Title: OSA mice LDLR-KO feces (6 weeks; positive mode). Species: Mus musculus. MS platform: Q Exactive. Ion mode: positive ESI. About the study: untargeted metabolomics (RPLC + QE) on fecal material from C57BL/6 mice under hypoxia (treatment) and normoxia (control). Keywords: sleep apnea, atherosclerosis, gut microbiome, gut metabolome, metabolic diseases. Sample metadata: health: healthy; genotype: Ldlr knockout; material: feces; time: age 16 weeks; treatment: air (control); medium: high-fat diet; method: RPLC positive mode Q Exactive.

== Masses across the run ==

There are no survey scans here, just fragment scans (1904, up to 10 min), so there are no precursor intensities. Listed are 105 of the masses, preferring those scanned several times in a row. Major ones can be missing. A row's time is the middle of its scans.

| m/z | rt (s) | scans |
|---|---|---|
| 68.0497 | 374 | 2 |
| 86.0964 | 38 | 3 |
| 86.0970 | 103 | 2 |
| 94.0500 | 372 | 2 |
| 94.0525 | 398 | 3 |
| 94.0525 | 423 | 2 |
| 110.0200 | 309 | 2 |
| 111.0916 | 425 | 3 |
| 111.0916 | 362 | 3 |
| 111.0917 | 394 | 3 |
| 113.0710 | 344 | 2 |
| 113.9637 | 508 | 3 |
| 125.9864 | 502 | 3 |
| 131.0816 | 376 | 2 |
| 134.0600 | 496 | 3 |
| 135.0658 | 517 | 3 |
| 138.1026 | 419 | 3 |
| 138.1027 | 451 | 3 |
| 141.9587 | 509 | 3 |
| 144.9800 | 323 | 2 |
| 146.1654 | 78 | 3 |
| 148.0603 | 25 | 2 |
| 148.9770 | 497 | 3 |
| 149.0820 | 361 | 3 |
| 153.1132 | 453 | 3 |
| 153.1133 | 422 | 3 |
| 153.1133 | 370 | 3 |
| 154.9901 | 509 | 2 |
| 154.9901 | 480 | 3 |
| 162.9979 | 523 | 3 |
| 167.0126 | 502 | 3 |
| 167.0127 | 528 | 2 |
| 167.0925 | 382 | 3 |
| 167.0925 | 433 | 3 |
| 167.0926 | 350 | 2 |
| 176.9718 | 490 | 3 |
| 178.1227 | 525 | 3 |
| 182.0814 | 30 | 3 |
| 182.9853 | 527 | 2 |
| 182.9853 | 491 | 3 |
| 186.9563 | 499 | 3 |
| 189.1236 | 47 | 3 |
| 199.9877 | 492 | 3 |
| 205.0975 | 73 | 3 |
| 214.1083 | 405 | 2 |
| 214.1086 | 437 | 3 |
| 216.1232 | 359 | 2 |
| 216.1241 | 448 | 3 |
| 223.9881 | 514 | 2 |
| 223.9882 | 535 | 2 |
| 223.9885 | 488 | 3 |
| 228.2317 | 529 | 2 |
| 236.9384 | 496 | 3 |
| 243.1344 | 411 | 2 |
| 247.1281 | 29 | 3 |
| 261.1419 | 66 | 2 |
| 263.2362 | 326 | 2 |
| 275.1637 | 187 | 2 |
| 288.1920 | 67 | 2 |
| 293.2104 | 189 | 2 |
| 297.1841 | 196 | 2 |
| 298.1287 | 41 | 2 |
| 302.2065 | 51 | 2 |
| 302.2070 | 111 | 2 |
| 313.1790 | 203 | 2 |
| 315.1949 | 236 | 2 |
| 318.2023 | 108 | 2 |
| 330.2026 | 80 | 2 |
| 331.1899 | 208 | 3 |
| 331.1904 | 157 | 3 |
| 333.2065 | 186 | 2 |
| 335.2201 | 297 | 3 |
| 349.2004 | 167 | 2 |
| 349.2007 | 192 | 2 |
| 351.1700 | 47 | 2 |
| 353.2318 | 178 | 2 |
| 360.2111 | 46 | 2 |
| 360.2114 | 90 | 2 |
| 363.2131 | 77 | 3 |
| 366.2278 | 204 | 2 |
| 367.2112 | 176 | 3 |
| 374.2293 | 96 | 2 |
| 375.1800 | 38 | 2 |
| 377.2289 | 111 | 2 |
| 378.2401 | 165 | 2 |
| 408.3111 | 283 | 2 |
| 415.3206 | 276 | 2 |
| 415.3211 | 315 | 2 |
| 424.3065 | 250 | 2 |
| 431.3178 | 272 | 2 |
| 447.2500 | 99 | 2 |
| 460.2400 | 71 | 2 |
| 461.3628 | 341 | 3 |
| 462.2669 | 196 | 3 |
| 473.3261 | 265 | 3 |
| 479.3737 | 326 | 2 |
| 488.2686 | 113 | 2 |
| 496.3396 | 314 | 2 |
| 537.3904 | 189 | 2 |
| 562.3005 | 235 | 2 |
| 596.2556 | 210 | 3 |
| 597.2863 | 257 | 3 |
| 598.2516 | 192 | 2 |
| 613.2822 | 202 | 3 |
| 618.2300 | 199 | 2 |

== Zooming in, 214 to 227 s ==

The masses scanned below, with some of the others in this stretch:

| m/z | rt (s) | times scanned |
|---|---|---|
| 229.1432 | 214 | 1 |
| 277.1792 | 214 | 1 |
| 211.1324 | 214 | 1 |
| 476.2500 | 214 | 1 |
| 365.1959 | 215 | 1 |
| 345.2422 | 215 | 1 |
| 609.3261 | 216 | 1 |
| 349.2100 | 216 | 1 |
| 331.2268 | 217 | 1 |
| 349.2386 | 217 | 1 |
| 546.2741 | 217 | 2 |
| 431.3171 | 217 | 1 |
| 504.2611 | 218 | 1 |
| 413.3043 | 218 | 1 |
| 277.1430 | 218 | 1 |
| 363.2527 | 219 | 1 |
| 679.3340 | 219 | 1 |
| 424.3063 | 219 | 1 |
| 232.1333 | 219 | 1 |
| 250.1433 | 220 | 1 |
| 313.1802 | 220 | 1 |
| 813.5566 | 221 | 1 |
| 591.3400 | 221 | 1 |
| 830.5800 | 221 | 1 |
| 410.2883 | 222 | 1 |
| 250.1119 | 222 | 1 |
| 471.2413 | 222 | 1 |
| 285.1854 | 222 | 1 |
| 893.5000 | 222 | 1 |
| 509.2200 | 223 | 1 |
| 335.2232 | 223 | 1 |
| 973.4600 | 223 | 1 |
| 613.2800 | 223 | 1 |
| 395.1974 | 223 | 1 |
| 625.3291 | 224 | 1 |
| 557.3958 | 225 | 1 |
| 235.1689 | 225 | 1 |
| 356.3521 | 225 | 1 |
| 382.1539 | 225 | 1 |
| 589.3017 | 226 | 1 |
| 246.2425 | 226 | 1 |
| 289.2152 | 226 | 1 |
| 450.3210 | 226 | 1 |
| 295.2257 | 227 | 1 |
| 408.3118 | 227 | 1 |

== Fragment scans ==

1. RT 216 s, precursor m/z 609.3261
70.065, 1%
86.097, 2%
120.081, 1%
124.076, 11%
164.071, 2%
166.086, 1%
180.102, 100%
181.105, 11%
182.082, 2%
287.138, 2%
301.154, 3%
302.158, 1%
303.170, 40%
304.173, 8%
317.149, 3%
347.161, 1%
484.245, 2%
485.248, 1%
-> Best ion formula, uncertain: C33H45N4O7+.
Annotated peaks:
m/z 124.076 C7H10NO+
m/z 180.102 C10H14NO2+
m/z 303.170 C17H23N2O3+

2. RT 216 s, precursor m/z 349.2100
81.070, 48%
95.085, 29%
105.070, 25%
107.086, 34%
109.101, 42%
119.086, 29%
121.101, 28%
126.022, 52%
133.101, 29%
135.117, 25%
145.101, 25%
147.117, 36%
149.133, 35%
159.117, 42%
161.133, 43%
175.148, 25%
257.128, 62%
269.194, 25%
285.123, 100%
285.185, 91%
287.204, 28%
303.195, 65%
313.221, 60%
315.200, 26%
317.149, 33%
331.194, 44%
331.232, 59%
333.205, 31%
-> Small ions: 161.133 C12H17+, 159.117 C12H15+, 149.133 C11H17+, 147.117 C11H15+, 145.101 C11H13+, 135.117 C10H15+, 133.101 C10H13+, 121.101 C9H13+, 119.086 C9H11+, 109.101 C8H13+, 107.086 C8H11+, 105.070 C8H9+, 95.085 C7H11+, 81.070 C6H9+.

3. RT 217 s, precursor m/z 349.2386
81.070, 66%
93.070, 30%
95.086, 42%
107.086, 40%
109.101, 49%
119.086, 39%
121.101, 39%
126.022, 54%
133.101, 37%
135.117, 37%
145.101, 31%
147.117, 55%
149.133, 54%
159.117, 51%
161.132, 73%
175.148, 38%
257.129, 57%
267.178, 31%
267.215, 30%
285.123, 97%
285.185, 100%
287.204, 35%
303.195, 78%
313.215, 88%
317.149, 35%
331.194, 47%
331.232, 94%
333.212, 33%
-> Ion C21H33O4+, likely [M+H]+ of C21H32O4; structure open.
Possible structures for C21H32O4 [M+H]+ (probability):
Alfadolone, CC12CC(=O)C3C(CCC4CC(O)CCC43C)C1CCC2C(=O)CO, p=39%
CC(=O)C1(O)CCC2C3CCC4CC(O)CCC4(C)C3C(=O)CC21C, p=10%
none of these, p=51%
Annotated peaks:
m/z 81.070 C6H9+
m/z 93.070 C7H9+
m/z 95.086 C7H11+
m/z 107.086 C8H11+
m/z 109.101 C8H13+
m/z 119.086 C9H11+
m/z 121.101 C9H13+
m/z 133.101 C10H13+
m/z 135.117 C10H15+
m/z 145.101 C11H13+
m/z 147.117 C11H15+
m/z 149.133 C11H17+
m/z 159.117 C12H15+
m/z 161.132 C12H17+
m/z 175.148 C13H19+
m/z 285.185 C19H25O2+
m/z 303.195 C19H27O3+
m/z 313.215 C21H29O2+

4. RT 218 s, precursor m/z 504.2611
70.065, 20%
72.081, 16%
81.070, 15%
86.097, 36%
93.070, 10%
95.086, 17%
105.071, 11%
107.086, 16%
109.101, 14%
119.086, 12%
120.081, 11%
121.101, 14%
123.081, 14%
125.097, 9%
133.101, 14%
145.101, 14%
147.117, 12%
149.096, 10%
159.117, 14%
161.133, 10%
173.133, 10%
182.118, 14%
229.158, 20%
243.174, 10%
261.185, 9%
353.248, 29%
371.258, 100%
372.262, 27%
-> Composition C24H42NO8S+; not identified further.
Annotated peaks:
m/z 81.070 C6H9+
m/z 93.070 C7H9+
m/z 95.086 C7H11+
m/z 105.071 C8H9+
m/z 107.086 C8H11+
m/z 109.101 C8H13+
m/z 119.086 C9H11+
m/z 121.101 C9H13+
m/z 123.081 C8H11O+
m/z 125.097 C8H13O+
m/z 133.101 C10H13+
m/z 145.101 C11H13+
m/z 147.117 C11H15+
m/z 149.096 C10H13O+
m/z 159.117 C12H15+
m/z 161.133 C12H17+
m/z 173.133 C13H17+
m/z 182.118 C10H16NO2+
m/z 229.158 C16H21O+
m/z 243.174 C17H23O+
m/z 261.185 C17H25O2+

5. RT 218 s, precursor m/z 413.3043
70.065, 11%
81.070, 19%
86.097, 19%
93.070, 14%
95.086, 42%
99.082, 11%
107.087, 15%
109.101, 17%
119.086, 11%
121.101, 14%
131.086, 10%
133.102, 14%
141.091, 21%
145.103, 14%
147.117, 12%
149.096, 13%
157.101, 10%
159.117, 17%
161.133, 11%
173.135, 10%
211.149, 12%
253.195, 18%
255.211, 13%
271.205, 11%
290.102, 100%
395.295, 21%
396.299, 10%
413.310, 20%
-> Mass differences fit H2O to 395.295. Small ions: 161.133 C12H17+, 159.117 C12H15+, 157.101 C12H13+, 147.117 C11H15+, 133.102 C10H13+, 131.086 C10H11+, 121.101 C9H13+, 119.086 C9H11+, 109.101 C8H13+, 107.087 C8H11+, 99.082 C6H11O+, 95.086 C7H11+, 93.070 C7H9+, 86.097 C5H12N+, 81.070 C6H9+, 70.065 C4H8N+.

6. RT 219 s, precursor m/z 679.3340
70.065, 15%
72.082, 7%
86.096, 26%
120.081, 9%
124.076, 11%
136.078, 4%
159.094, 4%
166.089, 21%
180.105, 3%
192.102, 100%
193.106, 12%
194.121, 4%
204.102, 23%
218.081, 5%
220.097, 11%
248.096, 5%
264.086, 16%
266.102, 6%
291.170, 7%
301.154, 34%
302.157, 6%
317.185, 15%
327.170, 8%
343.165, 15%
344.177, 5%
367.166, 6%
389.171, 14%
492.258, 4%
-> Small ions: 120.081 C8H10N+, 86.096 C5H12N+, 72.082 C4H10N+, 70.065 C4H8N+.

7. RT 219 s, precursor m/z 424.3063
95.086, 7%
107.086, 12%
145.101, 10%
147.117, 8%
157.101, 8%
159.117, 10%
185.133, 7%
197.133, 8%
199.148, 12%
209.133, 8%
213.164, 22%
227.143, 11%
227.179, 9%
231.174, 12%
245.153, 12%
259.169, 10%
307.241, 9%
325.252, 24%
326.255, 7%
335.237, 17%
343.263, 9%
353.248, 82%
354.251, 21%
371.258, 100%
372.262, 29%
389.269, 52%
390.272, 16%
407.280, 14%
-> Likely 3-alpha-7-beta-12-keto, CC(CCC(=O)O)C1CCC2C3C(O)CC4CC(O)CCC4(C)C3CC(=O)C12C or a close isomer (C24H38O5, [M+NH4]+).
Possible structures for C24H38O5 [M+NH4]+ (probability):
3-alpha-7-beta-12-keto, CC(CCC(=O)O)C1CCC2C3C(O)CC4CC(O)CCC4(C)C3CC(=O)C12C, p=47%
CC(CCC(=O)O)C1CCC2C3C(=O)C(O)C4CC(O)CCC4(C)C3CCC12C, p=5%
3alpha,12beta-Dihydroxy-11-oxo-5beta-cholan-24-oic Acid, CC(CCC(=O)O)C1CCC2C3CCC4CC(O)CCC4(C)C3C(=O)C(O)C12C, p=4%
CC(CCC(=O)O)C1CCC2C3OC(=O)CC4CC(O)CCC4(C)C3CCC12C, p=3%
CC(CCC(=O)O)C1CC(=O)C2C3CCC4CC(O)CCC4(C)C3CC(O)C12C, p=3%
none of these, p=38%
Annotated peaks:
m/z 95.086 C7H11+
m/z 107.086 C8H11+
m/z 145.101 C11H13+
m/z 147.117 C11H15+
m/z 157.101 C12H13+
m/z 159.117 C12H15+
m/z 185.133 C14H17+
m/z 197.133 C15H17+
m/z 199.148 C15H19+
m/z 209.133 C16H17+
m/z 213.164 C16H21+
m/z 227.143 C16H19O+
m/z 227.179 C17H23+
m/z 231.174 C16H23O+
m/z 307.241 C23H31+
m/z 325.252 C23H33O+
m/z 335.237 C24H31O+
m/z 343.263 C23H35O2+
m/z 353.248 C24H33O2+
m/z 371.258 C24H35O3+
m/z 389.269 C24H37O4+
m/z 407.280 C24H39O5+

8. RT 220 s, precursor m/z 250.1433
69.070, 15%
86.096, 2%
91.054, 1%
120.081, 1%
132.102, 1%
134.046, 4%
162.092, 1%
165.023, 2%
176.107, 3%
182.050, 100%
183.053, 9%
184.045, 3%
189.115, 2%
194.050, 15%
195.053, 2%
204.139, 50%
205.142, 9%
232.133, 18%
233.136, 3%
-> Composition C14H20NO3+; not identified further.

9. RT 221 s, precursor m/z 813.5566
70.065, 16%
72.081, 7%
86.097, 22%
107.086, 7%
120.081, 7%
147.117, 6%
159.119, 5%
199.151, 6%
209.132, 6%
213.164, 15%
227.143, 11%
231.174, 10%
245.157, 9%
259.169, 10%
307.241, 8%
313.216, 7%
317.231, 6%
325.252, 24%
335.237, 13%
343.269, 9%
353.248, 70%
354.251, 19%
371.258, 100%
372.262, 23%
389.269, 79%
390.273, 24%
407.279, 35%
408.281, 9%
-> Comes out with scan 7, and together they fit one molecule, C24H38O5, as [M+NH4]+ there and [2M+H]+ here. Going by this scan only: Small ions: 147.117 C11H15+, 120.081 C8H10N+, 107.086 C8H11+, 86.097 C5H12N+, 72.081 C4H10N+, 70.065 C4H8N+.

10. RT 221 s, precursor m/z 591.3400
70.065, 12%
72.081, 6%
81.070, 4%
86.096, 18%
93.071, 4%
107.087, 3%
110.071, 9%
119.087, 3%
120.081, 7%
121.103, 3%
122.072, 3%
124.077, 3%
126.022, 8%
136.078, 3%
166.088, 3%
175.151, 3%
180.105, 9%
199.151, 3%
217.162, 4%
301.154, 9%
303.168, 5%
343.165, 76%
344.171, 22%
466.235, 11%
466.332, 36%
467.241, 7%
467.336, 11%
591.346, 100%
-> Small ions: 120.081 C8H10N+, 93.071 C7H9+, 86.096 C5H12N+, 81.070 C6H9+, 72.081 C4H10N+, 70.065 C4H8N+.

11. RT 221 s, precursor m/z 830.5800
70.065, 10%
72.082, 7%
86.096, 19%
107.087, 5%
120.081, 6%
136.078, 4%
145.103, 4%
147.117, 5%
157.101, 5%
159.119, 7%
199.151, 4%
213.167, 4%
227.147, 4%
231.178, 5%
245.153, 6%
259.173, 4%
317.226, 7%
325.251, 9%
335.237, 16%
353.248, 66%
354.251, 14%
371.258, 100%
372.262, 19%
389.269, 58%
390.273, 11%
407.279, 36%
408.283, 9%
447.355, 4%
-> Appears at about the same time as scan 7, and together they fit one molecule, C24H38O5, as [M+NH4]+ there and [2M+NH4]+ here. Likely 3-alpha-7-beta-12-keto, CC(CCC(=O)O)C1CCC2C3C(O)CC4CC(O)CCC4(C)C3CC(=O)C12C (C24H38O5, [2M+NH4]+). This ion alone may not settle the call.
Annotated peaks:
m/z 70.065 C4H8N+
m/z 72.082 C4H10N+
m/z 86.096 C5H12N+
m/z 107.087 C8H11+
m/z 120.081 C8H10N+
m/z 147.117 C11H15+
m/z 157.101 C12H13+
m/z 245.153 C16H21O2+
m/z 317.226 C24H29+
m/z 325.251 C23H33O+
m/z 335.237 C24H31O+
m/z 353.248 C24H33O2+
m/z 371.258 C24H35O3+
m/z 389.269 C24H37O4+
m/z 407.279 C24H39O5+

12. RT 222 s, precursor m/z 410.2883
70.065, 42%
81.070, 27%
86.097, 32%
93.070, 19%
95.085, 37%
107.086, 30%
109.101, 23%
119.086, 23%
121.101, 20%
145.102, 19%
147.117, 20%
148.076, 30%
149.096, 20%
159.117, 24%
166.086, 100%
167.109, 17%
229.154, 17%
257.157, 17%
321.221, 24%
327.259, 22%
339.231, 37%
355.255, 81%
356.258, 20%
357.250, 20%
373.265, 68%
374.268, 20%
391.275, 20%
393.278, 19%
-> Best ion formula, uncertain: C23H40NO5+. Class: Steroids and steroid derivatives.
Annotated peaks:
m/z 81.070 C6H9+
m/z 93.070 C7H9+
m/z 95.085 C7H11+
m/z 107.086 C8H11+
m/z 109.101 C8H13+
m/z 119.086 C9H11+
m/z 121.101 C9H13+
m/z 145.102 C11H13+
m/z 147.117 C11H15+
m/z 149.096 C10H13O+
m/z 159.117 C12H15+
m/z 166.086 C9H12NO2+
m/z 321.221 C23H29O+
m/z 339.231 C23H31O2+

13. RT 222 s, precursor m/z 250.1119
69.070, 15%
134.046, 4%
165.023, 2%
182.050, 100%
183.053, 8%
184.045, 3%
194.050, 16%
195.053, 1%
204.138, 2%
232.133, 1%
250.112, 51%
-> Tentatively N-(3-methylbut-2-enyl)-2-methylsulfanyl-7H-purin-6-amine, CSc1nc(NCC=C(C)C)c2[nH]cnc2n1 (C11H15N5S, [M+H]+).
Possible structures for C11H15N5S [M+H]+ (probability):
N-(3-methylbut-2-enyl)-2-methylsulfanyl-7H-purin-6-amine, CSc1nc(NCC=C(C)C)c2[nH]cnc2n1, p=69%
none of these, p=31%
Annotated peaks:
m/z 69.070 C5H9+
m/z 182.050 C6H8N5S+
m/z 194.050 C7H8N5S+
m/z 250.112 C11H16N5S+ precursor

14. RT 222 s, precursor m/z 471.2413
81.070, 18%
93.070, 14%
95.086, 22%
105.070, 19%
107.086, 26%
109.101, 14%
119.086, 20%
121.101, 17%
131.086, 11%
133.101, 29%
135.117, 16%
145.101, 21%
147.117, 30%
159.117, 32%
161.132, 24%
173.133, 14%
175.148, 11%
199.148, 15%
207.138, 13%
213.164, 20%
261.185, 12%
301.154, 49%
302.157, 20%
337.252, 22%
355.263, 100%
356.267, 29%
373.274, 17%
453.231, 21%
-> Best ion formula, uncertain: C24H39O7S+.
Annotated peaks:
m/z 81.070 C6H9+
m/z 93.070 C7H9+
m/z 95.086 C7H11+
m/z 105.070 C8H9+
m/z 107.086 C8H11+
m/z 109.101 C8H13+
m/z 119.086 C9H11+
m/z 121.101 C9H13+
m/z 131.086 C10H11+
m/z 133.101 C10H13+
m/z 135.117 C10H15+
m/z 145.101 C11H13+
m/z 147.117 C11H15+
m/z 159.117 C12H15+
m/z 161.132 C12H17+
m/z 173.133 C13H17+
m/z 175.148 C13H19+
m/z 199.148 C15H19+
m/z 207.138 C13H19O2+
m/z 213.164 C16H21+
m/z 261.185 C17H25O2+
m/z 373.274 C24H37O3+
m/z 453.231 C24H37O6S+

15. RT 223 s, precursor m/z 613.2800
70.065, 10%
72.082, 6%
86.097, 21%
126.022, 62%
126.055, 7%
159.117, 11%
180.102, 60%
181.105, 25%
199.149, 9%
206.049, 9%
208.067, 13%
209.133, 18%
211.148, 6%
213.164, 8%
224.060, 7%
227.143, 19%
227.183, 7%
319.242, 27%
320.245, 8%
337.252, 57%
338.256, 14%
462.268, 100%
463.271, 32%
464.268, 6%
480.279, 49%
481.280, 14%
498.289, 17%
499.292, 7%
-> Tentatively 3-Sulfocholyltaurine, CC(CCC(=O)NCCS(=O)(=O)O)C1CCC2C3C(O)CC4CC(OS(=O)(=O)O)CCC4(C)C3CC(O)C12C or a related isomer (C26H45NO10S2, [M+NH4]+).
Possible structures for C26H45NO10S2 [M+NH4]+ (probability):
3-Sulfocholyltaurine, CC(CCC(=O)NCCS(=O)(=O)O)C1CCC2C3C(O)CC4CC(OS(=O)(=O)O)CCC4(C)C3CC(O)C12C, p=13%
CC(CCC(=O)NCCS(=O)(=O)O)C1CCC2C3C(OS(=O)(=O)O)CC4CC(O)CCC4(C)C3CC(O)C12C, p=6%
CC(CCC(=O)NCCS(=O)(=O)O)C1CCC2C3C(OS(=O)(=O)O)C(O)C4CC(O)CCC4(C)C3CCC12C, p=4%
none of these, p=77%
Annotated peaks:
m/z 70.065 C4H8N+
m/z 72.082 C4H10N+
m/z 86.097 C5H12N+
m/z 126.022 C2H8NO3S+
m/z 126.055 C6H8NO2+
m/z 159.117 C12H15+
m/z 180.102 C10H14NO2+
m/z 199.149 C15H19+
m/z 206.049 C7H12NO4S+
m/z 211.148 C16H19+
m/z 213.164 C16H21+
m/z 224.060 C7H14NO5S+
m/z 227.143 C16H19O+
m/z 227.183 C14H27S+
m/z 464.268 C22H42NO7S+
m/z 498.289 C23H48NO6S2+

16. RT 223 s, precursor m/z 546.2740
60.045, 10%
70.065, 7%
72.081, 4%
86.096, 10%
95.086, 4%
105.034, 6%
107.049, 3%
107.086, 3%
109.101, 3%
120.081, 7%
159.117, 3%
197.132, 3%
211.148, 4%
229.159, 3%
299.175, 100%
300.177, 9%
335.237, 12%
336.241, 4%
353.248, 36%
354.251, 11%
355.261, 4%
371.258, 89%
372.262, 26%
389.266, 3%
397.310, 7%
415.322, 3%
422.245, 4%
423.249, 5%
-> Best ion formula, uncertain: C26H44NO9S+.
Annotated peaks:
m/z 105.034 C7H5O+
m/z 335.237 C24H31O+
m/z 353.248 C24H33O2+
m/z 371.258 C24H35O3+

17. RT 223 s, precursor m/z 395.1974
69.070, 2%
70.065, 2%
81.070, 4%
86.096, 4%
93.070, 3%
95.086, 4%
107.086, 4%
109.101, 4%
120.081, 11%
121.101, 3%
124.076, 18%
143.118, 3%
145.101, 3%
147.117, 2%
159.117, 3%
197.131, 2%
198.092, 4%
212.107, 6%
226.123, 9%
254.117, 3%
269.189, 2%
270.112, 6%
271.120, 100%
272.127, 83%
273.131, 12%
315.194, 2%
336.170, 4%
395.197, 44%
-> Best ion formula, uncertain: C23H27N2O4+.
Annotated peaks:
m/z 81.070 C6H9+
m/z 120.081 C8H10N+
m/z 124.076 C7H10NO+
m/z 198.092 C13H12NO+
m/z 212.107 C14H14NO+
m/z 226.123 C15H16NO+
m/z 270.112 C16H16NO3+
m/z 272.127 C16H18NO3+
m/z 395.197 C23H27N2O4+ precursor

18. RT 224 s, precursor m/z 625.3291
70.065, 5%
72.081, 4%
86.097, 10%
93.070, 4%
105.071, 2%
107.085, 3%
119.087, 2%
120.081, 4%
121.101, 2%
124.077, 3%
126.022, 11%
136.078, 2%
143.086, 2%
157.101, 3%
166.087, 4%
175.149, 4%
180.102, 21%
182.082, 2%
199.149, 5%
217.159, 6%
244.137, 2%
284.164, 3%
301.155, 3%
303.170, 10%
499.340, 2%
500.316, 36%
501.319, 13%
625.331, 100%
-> Small ions: 157.101 C12H13+, 143.086 C11H11+, 121.101 C9H13+, 120.081 C8H10N+, 107.085 C8H11+, 105.071 C8H9+, 93.070 C7H9+, 86.097 C5H12N+, 72.081 C4H10N+, 70.065 C4H8N+.

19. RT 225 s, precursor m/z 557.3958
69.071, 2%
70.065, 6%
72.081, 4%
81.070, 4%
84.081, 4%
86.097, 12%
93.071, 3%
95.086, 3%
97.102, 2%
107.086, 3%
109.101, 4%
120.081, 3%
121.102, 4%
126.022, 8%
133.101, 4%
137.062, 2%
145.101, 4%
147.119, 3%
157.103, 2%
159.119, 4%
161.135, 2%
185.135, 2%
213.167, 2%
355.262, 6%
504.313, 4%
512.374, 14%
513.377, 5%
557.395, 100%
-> Mass differences fit CH3NO to 512.374. Small ions: 145.101 C11H13+, 133.101 C10H13+, 121.102 C9H13+, 120.081 C8H10N+, 109.101 C8H13+, 107.086 C8H11+, 97.102 C7H13+, 95.086 C7H11+, 93.071 C7H9+, 86.097 C5H12N+, 84.081 C5H10N+, 81.070 C6H9+, 72.081 C4H10N+, 70.065 C4H8N+, 69.071 C5H9+.

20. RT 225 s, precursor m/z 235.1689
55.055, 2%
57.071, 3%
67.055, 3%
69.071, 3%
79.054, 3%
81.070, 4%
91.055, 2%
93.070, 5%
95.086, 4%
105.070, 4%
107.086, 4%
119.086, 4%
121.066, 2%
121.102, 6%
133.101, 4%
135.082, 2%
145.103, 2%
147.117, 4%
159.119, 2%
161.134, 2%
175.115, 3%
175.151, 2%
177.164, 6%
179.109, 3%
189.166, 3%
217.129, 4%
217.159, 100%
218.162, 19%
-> Tentatively Valerenic acid, CC(=CC1CCC(C)C2CCC(C)=C12)C(=O)O or a related isomer (C15H22O2, [M+H]+).
Possible structures for C15H22O2 [M+H]+ (probability):
Valerenic acid, CC(=CC1CCC(C)C2CCC(C)=C12)C(=O)O, p=42%
none of these, p=58%
Annotated peaks:
m/z 81.070 C6H9+
m/z 93.070 C7H9+
m/z 95.086 C7H11+
m/z 121.102 C9H13+
m/z 133.101 C10H13+
m/z 177.164 C13H21+
m/z 217.159 C15H21O+

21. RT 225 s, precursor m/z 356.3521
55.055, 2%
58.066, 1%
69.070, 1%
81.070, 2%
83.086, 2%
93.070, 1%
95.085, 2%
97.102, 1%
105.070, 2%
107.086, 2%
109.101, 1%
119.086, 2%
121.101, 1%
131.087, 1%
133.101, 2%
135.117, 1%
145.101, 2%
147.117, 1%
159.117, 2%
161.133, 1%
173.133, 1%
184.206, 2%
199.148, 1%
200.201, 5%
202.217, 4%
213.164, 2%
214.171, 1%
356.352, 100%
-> Best ion formula, uncertain: C22H46NO2+. A better scan would help confirm this.
Annotated peaks:
m/z 55.055 C4H7+
m/z 58.066 C3H8N+
m/z 69.070 C5H9+
m/z 81.070 C6H9+
m/z 83.086 C6H11+
m/z 93.070 C7H9+
m/z 95.085 C7H11+
m/z 97.102 C7H13+
m/z 105.070 C8H9+
m/z 107.086 C8H11+
m/z 109.101 C8H13+
m/z 119.086 C9H11+
m/z 121.101 C9H13+
m/z 133.101 C10H13+
m/z 135.117 C10H15+
m/z 147.117 C11H15+
m/z 161.133 C12H17+
m/z 184.206 C12H26N+
m/z 200.201 C12H26NO+
m/z 202.217 C12H28NO+
m/z 356.352 C22H46NO2+ precursor

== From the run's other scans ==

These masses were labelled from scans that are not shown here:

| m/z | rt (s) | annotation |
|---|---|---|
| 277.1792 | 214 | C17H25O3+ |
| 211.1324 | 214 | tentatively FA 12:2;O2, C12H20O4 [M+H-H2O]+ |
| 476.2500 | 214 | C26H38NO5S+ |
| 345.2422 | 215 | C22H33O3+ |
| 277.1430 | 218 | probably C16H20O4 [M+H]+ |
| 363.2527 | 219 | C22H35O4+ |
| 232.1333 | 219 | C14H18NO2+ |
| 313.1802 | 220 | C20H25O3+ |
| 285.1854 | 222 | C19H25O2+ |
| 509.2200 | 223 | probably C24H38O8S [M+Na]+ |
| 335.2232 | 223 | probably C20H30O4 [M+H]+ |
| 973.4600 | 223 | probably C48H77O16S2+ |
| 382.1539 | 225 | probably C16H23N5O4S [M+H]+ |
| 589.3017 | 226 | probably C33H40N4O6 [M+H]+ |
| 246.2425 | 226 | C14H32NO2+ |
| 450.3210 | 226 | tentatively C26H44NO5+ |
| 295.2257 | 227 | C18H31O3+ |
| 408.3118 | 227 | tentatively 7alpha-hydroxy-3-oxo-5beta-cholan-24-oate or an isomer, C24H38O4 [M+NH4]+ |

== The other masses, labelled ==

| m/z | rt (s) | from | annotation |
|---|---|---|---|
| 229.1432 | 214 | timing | probably [M+H]+ of the molecule that gives 211.1324 (tentatively FA 12:2;O2) |
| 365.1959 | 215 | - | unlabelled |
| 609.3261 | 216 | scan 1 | tentatively C33H45N4O7+ |
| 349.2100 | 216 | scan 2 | unlabelled |
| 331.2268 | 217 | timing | probably [M+H-H2O]+ of the molecule that gives 349.2386 (C21H32O4) |
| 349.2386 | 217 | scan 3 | probably C21H32O4 [M+H]+ |
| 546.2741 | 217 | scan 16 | tentatively C26H44NO9S+ |
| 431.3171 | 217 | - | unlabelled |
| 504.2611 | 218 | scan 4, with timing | probably [M+NH4]+ of the molecule that gives 509.2200 (C24H38O8S) |
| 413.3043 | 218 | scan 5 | unlabelled |
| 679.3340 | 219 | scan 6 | unlabelled |
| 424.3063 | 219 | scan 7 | likely 3-alpha-7-beta-12-keto or an isomer, C24H38O5 [M+NH4]+ |
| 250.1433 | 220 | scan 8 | probably C14H20NO3+ |
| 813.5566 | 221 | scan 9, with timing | probably [2M+H]+ of the molecule that gives 424.3063 (likely 3-alpha-7-beta-12-keto or an isomer) |
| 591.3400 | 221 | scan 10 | unlabelled |
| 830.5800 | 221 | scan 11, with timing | probably [2M+NH4]+ of the molecule that gives 424.3063 (likely 3-alpha-7-beta-12-keto or an isomer) |
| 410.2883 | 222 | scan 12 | tentatively C23H40NO5+ |
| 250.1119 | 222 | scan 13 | tentatively N-(3-methylbut-2-enyl)-2-methylsulfanyl-7H-purin-6-amine, C11H15N5S [M+H]+ |
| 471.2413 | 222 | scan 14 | tentatively C24H39O7S+ |
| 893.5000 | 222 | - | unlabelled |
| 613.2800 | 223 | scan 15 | tentatively 3-Sulfocholyltaurine or an isomer, C26H45NO10S2 [M+NH4]+ |
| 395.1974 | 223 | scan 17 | tentatively C23H27N2O4+ |
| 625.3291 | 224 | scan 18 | unlabelled |
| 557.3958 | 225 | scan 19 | unlabelled |
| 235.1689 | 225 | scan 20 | tentatively Valerenic acid or an isomer, C15H22O2 [M+H]+ |
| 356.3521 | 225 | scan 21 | tentatively C22H46NO2+ |
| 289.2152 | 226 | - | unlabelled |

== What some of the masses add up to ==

- At 214 s, 2 masses probably come from one molecule, tentatively FA 12:2;O2 (C12H20O4): 211.1324 [M+H-H2O]+ and 229.1432 [M+H]+.
- At 217 s, 2 masses probably come from one molecule, C21H32O4: 349.2386 [M+H]+ and 331.2268 [M+H-H2O]+.
- At 219 s, 3 masses probably come from one molecule, likely 3-alpha-7-beta-12-keto or an isomer (C24H38O5): 424.3063 [M+NH4]+, 813.5566 [2M+H]+ and 830.5800 [2M+NH4]+.
- At 223 s, 2 masses probably come from one molecule, C24H38O8S: 509.2200 [M+Na]+ and 504.2611 [M+NH4]+.